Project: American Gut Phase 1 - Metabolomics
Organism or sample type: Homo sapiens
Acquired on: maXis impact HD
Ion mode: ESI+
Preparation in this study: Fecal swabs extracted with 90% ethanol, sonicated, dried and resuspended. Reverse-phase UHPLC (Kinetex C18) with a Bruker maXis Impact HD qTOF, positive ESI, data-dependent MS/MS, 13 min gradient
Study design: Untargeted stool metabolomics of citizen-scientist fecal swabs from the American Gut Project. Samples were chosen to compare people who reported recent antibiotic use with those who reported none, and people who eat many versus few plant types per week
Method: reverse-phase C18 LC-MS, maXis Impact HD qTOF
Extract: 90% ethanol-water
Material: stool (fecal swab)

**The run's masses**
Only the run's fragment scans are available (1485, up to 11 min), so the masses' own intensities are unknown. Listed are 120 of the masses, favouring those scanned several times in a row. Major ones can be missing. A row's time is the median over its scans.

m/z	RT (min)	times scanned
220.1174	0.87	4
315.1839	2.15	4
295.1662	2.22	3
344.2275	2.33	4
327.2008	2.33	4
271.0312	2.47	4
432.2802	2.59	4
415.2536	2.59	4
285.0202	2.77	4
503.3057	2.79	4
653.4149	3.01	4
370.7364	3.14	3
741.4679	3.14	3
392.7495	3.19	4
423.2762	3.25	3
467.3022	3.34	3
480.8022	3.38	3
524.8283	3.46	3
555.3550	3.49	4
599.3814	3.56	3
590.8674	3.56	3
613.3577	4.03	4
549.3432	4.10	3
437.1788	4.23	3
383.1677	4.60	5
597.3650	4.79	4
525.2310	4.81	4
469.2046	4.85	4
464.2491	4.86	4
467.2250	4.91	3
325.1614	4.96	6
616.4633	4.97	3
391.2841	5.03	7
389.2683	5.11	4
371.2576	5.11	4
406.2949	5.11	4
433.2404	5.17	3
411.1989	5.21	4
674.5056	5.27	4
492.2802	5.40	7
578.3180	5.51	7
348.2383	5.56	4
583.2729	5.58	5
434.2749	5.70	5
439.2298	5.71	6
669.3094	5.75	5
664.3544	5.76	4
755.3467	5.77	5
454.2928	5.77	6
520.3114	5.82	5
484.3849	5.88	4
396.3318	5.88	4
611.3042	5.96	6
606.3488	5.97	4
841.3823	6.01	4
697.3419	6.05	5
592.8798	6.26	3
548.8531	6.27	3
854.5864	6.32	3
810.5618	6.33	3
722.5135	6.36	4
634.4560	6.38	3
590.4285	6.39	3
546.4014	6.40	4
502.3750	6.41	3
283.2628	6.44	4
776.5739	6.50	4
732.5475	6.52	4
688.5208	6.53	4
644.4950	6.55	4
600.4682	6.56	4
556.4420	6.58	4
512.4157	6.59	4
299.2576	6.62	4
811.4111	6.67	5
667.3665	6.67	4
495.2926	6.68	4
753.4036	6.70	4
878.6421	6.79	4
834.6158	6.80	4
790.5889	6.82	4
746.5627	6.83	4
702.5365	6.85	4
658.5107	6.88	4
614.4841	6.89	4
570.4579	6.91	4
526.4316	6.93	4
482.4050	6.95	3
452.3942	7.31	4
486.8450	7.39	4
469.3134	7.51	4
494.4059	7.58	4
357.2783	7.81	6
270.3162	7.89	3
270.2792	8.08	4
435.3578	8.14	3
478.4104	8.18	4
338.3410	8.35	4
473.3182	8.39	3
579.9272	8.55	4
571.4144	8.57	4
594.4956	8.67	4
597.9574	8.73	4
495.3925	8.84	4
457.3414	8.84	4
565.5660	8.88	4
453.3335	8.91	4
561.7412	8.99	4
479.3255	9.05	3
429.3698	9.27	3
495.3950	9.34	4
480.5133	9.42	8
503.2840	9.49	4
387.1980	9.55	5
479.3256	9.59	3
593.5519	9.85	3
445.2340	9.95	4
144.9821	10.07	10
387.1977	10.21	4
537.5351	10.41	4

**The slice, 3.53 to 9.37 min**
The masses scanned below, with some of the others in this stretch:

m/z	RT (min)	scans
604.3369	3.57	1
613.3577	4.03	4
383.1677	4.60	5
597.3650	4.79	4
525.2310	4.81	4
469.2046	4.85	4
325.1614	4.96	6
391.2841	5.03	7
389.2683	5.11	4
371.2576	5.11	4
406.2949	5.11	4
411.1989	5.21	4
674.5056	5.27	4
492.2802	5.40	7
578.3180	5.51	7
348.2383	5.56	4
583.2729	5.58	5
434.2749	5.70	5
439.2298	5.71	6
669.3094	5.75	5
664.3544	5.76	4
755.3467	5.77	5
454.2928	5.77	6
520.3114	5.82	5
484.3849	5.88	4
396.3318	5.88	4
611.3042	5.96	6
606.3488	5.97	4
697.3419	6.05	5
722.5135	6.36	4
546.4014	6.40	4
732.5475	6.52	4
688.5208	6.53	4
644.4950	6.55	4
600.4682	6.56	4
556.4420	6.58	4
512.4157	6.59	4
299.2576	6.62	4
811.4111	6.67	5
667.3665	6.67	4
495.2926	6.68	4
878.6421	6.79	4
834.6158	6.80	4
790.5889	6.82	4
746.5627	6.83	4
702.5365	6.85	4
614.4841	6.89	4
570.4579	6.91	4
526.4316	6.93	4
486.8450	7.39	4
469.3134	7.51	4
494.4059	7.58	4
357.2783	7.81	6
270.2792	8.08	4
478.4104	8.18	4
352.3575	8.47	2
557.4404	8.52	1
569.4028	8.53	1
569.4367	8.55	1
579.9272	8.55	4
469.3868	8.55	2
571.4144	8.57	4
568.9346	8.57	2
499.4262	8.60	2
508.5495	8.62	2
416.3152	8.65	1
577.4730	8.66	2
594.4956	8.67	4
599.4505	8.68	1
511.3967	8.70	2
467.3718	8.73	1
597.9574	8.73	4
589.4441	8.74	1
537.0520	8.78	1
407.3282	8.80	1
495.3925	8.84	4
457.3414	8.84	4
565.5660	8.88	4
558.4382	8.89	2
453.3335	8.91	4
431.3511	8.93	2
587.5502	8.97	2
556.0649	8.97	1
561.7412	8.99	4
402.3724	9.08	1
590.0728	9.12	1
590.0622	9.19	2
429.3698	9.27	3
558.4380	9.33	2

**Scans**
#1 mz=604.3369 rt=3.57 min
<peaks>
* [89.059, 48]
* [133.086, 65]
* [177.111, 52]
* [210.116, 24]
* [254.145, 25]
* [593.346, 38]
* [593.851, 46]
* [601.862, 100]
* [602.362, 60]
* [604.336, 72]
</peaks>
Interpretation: By mass alone: 89.059 C4H9O2+. Possible markers: 89.059 (polyethylene glycol unit). No formula scored well. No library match.

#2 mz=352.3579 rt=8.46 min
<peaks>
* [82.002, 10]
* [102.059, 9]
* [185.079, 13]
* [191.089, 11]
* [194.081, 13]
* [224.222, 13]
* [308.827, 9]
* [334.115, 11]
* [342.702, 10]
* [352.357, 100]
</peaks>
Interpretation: Best ion formula, uncertain: C23H46NO+. A better scan would help confirm this.

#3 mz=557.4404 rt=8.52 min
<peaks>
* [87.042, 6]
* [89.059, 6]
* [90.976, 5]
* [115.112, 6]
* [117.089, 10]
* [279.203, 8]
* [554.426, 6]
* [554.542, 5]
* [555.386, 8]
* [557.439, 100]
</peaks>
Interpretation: Best ion formula, uncertain: C30H62NaO7+. This ion alone may not settle the call.

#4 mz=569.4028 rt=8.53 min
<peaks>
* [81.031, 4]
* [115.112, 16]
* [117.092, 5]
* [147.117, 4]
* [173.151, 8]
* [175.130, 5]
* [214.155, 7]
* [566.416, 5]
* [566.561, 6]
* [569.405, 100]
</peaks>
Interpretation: Best ion formula, uncertain: C30H58NaO8+. A better scan would help confirm this.

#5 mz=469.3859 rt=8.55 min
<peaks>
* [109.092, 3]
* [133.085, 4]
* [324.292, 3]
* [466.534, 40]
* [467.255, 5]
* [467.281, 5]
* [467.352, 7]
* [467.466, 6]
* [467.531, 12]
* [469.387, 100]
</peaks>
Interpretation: Best ion formula, uncertain: C26H54NaO5+. This ion alone may not settle the call.

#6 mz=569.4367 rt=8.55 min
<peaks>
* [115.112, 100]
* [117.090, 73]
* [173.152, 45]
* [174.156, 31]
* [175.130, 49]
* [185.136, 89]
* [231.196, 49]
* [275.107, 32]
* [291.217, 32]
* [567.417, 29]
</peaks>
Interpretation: By mass alone: 115.112 C7H15O+. No formula scored well. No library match.

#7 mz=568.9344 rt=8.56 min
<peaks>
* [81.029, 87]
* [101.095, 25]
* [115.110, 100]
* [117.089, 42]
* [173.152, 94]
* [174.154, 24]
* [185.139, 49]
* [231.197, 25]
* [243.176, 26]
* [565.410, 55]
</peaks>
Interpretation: No formula scored well. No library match.

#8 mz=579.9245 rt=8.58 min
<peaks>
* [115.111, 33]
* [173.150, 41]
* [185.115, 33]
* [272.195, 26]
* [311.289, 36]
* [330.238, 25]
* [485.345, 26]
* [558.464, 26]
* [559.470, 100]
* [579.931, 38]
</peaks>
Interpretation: No formula scored well. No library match.

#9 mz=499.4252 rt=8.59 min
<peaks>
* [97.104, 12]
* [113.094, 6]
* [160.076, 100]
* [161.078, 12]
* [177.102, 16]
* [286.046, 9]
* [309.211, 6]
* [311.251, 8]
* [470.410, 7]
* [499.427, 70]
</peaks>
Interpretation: Tentatively N-behenoyl-5-hydroxytryptamide, CCCCCCCCCCCCCCCCCCCCCC(=O)NCCc1c[nH]c2ccc(O)cc12 or a related isomer (C32H54N2O2, [M+H]+).

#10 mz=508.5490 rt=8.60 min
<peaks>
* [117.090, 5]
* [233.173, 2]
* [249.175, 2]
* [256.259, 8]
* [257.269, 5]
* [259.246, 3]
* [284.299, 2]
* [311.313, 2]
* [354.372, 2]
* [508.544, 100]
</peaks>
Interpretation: No formula scored well. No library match.

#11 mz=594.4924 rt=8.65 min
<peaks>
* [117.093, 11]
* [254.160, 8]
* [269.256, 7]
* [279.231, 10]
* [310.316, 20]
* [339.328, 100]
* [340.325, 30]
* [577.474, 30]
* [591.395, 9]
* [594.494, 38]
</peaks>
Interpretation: Best ion formula, uncertain: C32H68NO8+. This ion alone may not settle the call. Much of the strong signal is not assigned to this ion.

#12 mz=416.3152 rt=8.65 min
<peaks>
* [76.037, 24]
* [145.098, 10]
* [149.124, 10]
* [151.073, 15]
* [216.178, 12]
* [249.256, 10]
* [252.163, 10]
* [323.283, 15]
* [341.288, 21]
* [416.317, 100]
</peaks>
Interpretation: Best ion formula, uncertain: C26H42NO3+.

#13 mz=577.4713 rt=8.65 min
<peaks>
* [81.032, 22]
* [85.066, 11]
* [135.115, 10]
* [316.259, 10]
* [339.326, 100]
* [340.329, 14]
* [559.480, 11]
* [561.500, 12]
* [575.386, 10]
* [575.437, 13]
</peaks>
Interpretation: Best ion formula, uncertain: C32H65O8+. A better scan would help confirm this.

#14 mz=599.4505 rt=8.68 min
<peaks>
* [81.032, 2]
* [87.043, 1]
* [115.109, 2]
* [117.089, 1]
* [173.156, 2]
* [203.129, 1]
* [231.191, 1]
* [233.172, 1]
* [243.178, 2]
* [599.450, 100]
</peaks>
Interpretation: Best ion formula, uncertain: C32H64NaO8+. This ion alone may not settle the call.

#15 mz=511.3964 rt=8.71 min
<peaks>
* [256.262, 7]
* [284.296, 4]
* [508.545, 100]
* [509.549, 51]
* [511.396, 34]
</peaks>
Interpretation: Best ion formula, uncertain: C28H56NaO6+. A better scan would help confirm this. Much of the strong signal is not assigned to this ion.

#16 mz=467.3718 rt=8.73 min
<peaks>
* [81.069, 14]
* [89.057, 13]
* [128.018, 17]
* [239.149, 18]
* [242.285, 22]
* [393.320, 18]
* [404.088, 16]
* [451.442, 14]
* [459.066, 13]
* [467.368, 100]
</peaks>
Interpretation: Best ion formula, uncertain: C26H52NaO5+. This ion alone may not settle the call.

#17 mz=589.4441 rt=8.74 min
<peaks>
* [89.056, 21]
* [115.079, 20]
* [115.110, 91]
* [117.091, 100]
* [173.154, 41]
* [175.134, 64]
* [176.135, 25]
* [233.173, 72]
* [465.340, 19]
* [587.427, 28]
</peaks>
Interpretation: Best ion formula, uncertain: C36H61O6+. A better scan would help confirm this.

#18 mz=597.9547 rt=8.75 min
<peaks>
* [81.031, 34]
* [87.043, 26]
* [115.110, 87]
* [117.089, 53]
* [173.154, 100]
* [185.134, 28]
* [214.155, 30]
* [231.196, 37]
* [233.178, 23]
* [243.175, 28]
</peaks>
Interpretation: By mass alone: 173.154 C10H21O2+. No formula scored well. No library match.

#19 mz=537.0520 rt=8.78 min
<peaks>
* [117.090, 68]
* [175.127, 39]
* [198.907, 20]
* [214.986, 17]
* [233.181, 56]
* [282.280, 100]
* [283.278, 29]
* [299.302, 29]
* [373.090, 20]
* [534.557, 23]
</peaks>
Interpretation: No formula scored well. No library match.

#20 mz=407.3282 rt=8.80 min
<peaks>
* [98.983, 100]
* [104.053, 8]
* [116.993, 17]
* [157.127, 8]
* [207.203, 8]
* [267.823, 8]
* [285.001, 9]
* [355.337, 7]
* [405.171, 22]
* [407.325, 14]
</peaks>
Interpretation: Best ion formula, uncertain: C22H48O4P+.
Possible structures for C22H47O4P [M+H]+ (probability): hexyl bis(6-methylheptyl) phosphate, CCCCCCOP(=O)(OCCCCCC(C)C)OCCCCCC(C)C (14%); diheptyl octyl phosphate, CCCCCCCCOP(=O)(OCCCCCCC)OCCCCCCC (7%); decyl dihexyl phosphate, CCCCCCCCCCOP(=O)(OCCCCCC)OCCCCCC (6%); bis(2-ethylhexyl) hexyl phosphate, CCCCCCOP(=O)(OCC(CC)CCCC)OCC(CC)CCCC (4%); something else (69%)

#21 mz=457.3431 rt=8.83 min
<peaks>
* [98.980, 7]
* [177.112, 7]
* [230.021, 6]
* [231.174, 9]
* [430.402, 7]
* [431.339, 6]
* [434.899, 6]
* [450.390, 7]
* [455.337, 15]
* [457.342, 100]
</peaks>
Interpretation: Best ion formula, uncertain: C28H45N2O3+. A better scan would help confirm this.

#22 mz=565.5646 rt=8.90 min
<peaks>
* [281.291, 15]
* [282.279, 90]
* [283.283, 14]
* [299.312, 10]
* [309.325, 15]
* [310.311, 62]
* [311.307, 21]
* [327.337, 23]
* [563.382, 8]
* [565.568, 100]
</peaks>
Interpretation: Tentatively N-[2-(hexadecanoylamino)ethyl]octadecanamide, CCCCCCCCCCCCCCCCCC(=O)NCCNC(=O)CCCCCCCCCCCCCCC or a related isomer (C36H72N2O2, [M+H]+).

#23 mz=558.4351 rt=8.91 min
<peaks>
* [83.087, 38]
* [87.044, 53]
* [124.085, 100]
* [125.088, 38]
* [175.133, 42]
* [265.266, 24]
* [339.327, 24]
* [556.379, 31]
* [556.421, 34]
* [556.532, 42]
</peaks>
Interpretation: By mass alone: 87.044 C4H7O2+. No formula scored well. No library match.

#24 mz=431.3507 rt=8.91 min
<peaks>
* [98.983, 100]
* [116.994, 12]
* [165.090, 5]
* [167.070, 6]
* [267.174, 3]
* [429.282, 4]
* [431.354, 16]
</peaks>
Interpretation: Best ion formula, uncertain: C28H47O3+. A better scan would help confirm this. Much of the strong signal is not assigned to this ion.

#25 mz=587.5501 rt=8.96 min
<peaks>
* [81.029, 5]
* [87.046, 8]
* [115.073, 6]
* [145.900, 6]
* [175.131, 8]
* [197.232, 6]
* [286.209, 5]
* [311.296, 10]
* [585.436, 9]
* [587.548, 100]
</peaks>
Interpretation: Best ion formula, uncertain: C36H72N2NaO2+. This ion alone may not settle the call.

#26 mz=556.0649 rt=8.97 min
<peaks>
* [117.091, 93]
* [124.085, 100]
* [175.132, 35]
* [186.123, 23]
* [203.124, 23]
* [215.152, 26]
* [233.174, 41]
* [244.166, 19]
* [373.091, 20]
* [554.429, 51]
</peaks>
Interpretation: By mass alone: 117.091 C6H13O2+. No formula scored well. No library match.

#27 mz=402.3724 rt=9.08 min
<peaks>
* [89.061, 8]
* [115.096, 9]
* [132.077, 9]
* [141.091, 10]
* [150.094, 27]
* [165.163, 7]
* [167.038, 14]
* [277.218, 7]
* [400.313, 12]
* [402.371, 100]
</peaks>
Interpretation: Best ion formula, uncertain: C27H48NO+. A better scan would help confirm this.

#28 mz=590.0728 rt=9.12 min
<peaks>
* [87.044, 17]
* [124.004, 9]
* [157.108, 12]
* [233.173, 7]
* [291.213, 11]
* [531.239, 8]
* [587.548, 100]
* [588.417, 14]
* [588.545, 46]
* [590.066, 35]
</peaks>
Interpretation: Likely inorganic or metal-containing ion. A better scan would help confirm this.

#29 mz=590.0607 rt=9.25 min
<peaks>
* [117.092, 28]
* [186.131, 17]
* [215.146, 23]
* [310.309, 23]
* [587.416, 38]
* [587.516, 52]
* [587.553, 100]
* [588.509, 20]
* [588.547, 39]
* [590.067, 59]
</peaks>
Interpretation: By mass alone: 117.092 C6H13O2+. No formula scored well. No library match.

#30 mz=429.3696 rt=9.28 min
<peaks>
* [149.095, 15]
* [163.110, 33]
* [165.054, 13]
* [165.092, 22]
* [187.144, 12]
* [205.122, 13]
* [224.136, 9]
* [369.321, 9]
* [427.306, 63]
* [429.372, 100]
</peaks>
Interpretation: The ion is C29H49O2+. A better scan would help confirm this.

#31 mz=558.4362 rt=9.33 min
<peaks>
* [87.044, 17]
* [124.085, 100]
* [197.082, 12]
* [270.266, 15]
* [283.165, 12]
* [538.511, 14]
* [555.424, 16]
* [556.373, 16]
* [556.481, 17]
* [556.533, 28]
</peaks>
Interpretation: By mass alone: 87.044 C4H7O2+. No formula scored well. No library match.

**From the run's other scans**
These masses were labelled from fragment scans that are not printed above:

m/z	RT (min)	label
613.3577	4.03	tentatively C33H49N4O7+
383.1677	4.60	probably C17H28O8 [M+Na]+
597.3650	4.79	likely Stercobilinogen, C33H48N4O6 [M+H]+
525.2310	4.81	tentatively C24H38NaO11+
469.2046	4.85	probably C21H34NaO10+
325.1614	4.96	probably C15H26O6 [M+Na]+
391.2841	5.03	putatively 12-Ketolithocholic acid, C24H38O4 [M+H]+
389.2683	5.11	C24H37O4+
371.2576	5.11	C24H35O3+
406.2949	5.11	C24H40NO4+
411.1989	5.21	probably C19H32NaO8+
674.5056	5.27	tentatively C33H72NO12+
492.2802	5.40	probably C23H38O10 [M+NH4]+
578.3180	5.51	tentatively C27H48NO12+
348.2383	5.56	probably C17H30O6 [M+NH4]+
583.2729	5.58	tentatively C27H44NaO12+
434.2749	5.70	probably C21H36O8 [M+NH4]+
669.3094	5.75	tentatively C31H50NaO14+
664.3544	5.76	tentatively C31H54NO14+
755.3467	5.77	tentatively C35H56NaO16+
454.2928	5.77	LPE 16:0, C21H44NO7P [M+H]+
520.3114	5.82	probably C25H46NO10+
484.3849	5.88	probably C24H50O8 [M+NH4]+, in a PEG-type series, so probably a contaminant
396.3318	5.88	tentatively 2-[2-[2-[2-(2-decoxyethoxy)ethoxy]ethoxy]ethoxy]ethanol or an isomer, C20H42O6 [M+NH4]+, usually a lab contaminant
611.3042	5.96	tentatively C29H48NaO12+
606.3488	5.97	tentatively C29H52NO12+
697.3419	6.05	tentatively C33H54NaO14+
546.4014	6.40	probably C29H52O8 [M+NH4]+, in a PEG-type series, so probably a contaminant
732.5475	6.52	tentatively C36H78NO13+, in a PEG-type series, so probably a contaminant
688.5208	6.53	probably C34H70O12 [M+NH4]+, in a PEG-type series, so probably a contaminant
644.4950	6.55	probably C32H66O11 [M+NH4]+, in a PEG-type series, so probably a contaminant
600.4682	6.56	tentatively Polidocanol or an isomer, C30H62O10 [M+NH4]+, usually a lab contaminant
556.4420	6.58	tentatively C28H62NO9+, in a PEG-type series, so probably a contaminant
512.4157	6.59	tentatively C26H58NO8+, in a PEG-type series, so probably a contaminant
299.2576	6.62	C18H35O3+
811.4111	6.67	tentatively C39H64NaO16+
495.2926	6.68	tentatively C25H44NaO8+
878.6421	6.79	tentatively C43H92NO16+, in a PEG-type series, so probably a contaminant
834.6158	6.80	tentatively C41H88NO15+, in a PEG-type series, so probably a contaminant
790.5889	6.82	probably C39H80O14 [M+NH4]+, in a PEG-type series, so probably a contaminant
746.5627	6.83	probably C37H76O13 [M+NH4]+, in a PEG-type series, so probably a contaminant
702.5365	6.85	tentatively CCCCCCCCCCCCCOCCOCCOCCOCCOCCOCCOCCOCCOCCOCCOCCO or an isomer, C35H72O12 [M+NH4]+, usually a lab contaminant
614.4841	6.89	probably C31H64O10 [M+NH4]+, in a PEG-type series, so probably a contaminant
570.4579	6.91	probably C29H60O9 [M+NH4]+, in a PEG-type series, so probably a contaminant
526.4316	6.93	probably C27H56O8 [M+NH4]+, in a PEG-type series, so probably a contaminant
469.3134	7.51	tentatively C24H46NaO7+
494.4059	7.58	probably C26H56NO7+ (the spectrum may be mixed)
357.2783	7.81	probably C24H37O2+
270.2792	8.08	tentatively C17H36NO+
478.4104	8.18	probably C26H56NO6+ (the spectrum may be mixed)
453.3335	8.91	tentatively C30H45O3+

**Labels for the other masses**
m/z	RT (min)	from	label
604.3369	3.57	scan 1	unknown
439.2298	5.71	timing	probably [M+Na]+ of the molecule that gives 434.2749 (C21H36O8)
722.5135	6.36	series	probably a PEG-type polymer or detergent, in a series with steps of C2H4O
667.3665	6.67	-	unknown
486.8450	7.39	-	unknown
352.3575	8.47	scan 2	tentatively C23H46NO+
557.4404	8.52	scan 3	tentatively C30H62NaO7+
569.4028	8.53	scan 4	tentatively C30H58NaO8+
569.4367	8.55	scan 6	unknown
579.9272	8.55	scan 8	unknown
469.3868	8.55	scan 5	tentatively C26H54NaO5+
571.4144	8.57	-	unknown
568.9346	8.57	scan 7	unknown
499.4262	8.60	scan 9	tentatively N-behenoyl-5-hydroxytryptamide or an isomer, C32H54N2O2 [M+H]+
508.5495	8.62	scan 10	unknown
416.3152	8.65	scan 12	tentatively C26H42NO3+
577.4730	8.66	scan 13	tentatively C32H65O8+
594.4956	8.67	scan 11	tentatively C32H68NO8+ (the spectrum may be mixed)
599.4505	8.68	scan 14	tentatively C32H64NaO8+
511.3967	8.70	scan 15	tentatively C28H56NaO6+ (the spectrum may be mixed)
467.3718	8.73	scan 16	tentatively C26H52NaO5+
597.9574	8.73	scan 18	unknown
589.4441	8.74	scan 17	tentatively C36H61O6+
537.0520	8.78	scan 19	unknown
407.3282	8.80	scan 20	tentatively C22H48O4P+
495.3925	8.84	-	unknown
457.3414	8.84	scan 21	tentatively C28H45N2O3+
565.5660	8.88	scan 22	tentatively N-[2-(hexadecanoylamino)ethyl]octadecanamide or an isomer, C36H72N2O2 [M+H]+, usually a lab contaminant
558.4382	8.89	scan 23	unknown
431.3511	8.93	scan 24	tentatively C28H47O3+ (the spectrum may be mixed)
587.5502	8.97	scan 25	tentatively C36H72N2NaO2+
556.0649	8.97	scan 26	unknown
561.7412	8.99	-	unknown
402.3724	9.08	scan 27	tentatively C27H48NO+
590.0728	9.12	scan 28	probably an inorganic or metal-containing ion
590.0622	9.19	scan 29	unknown
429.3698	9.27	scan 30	probably C29H49O2+
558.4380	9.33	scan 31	unknown

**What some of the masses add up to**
- At 5.70 min, 2 masses probably come from one molecule, C21H36O8: 434.2749 [M+NH4]+ and 439.2298 [M+Na]+.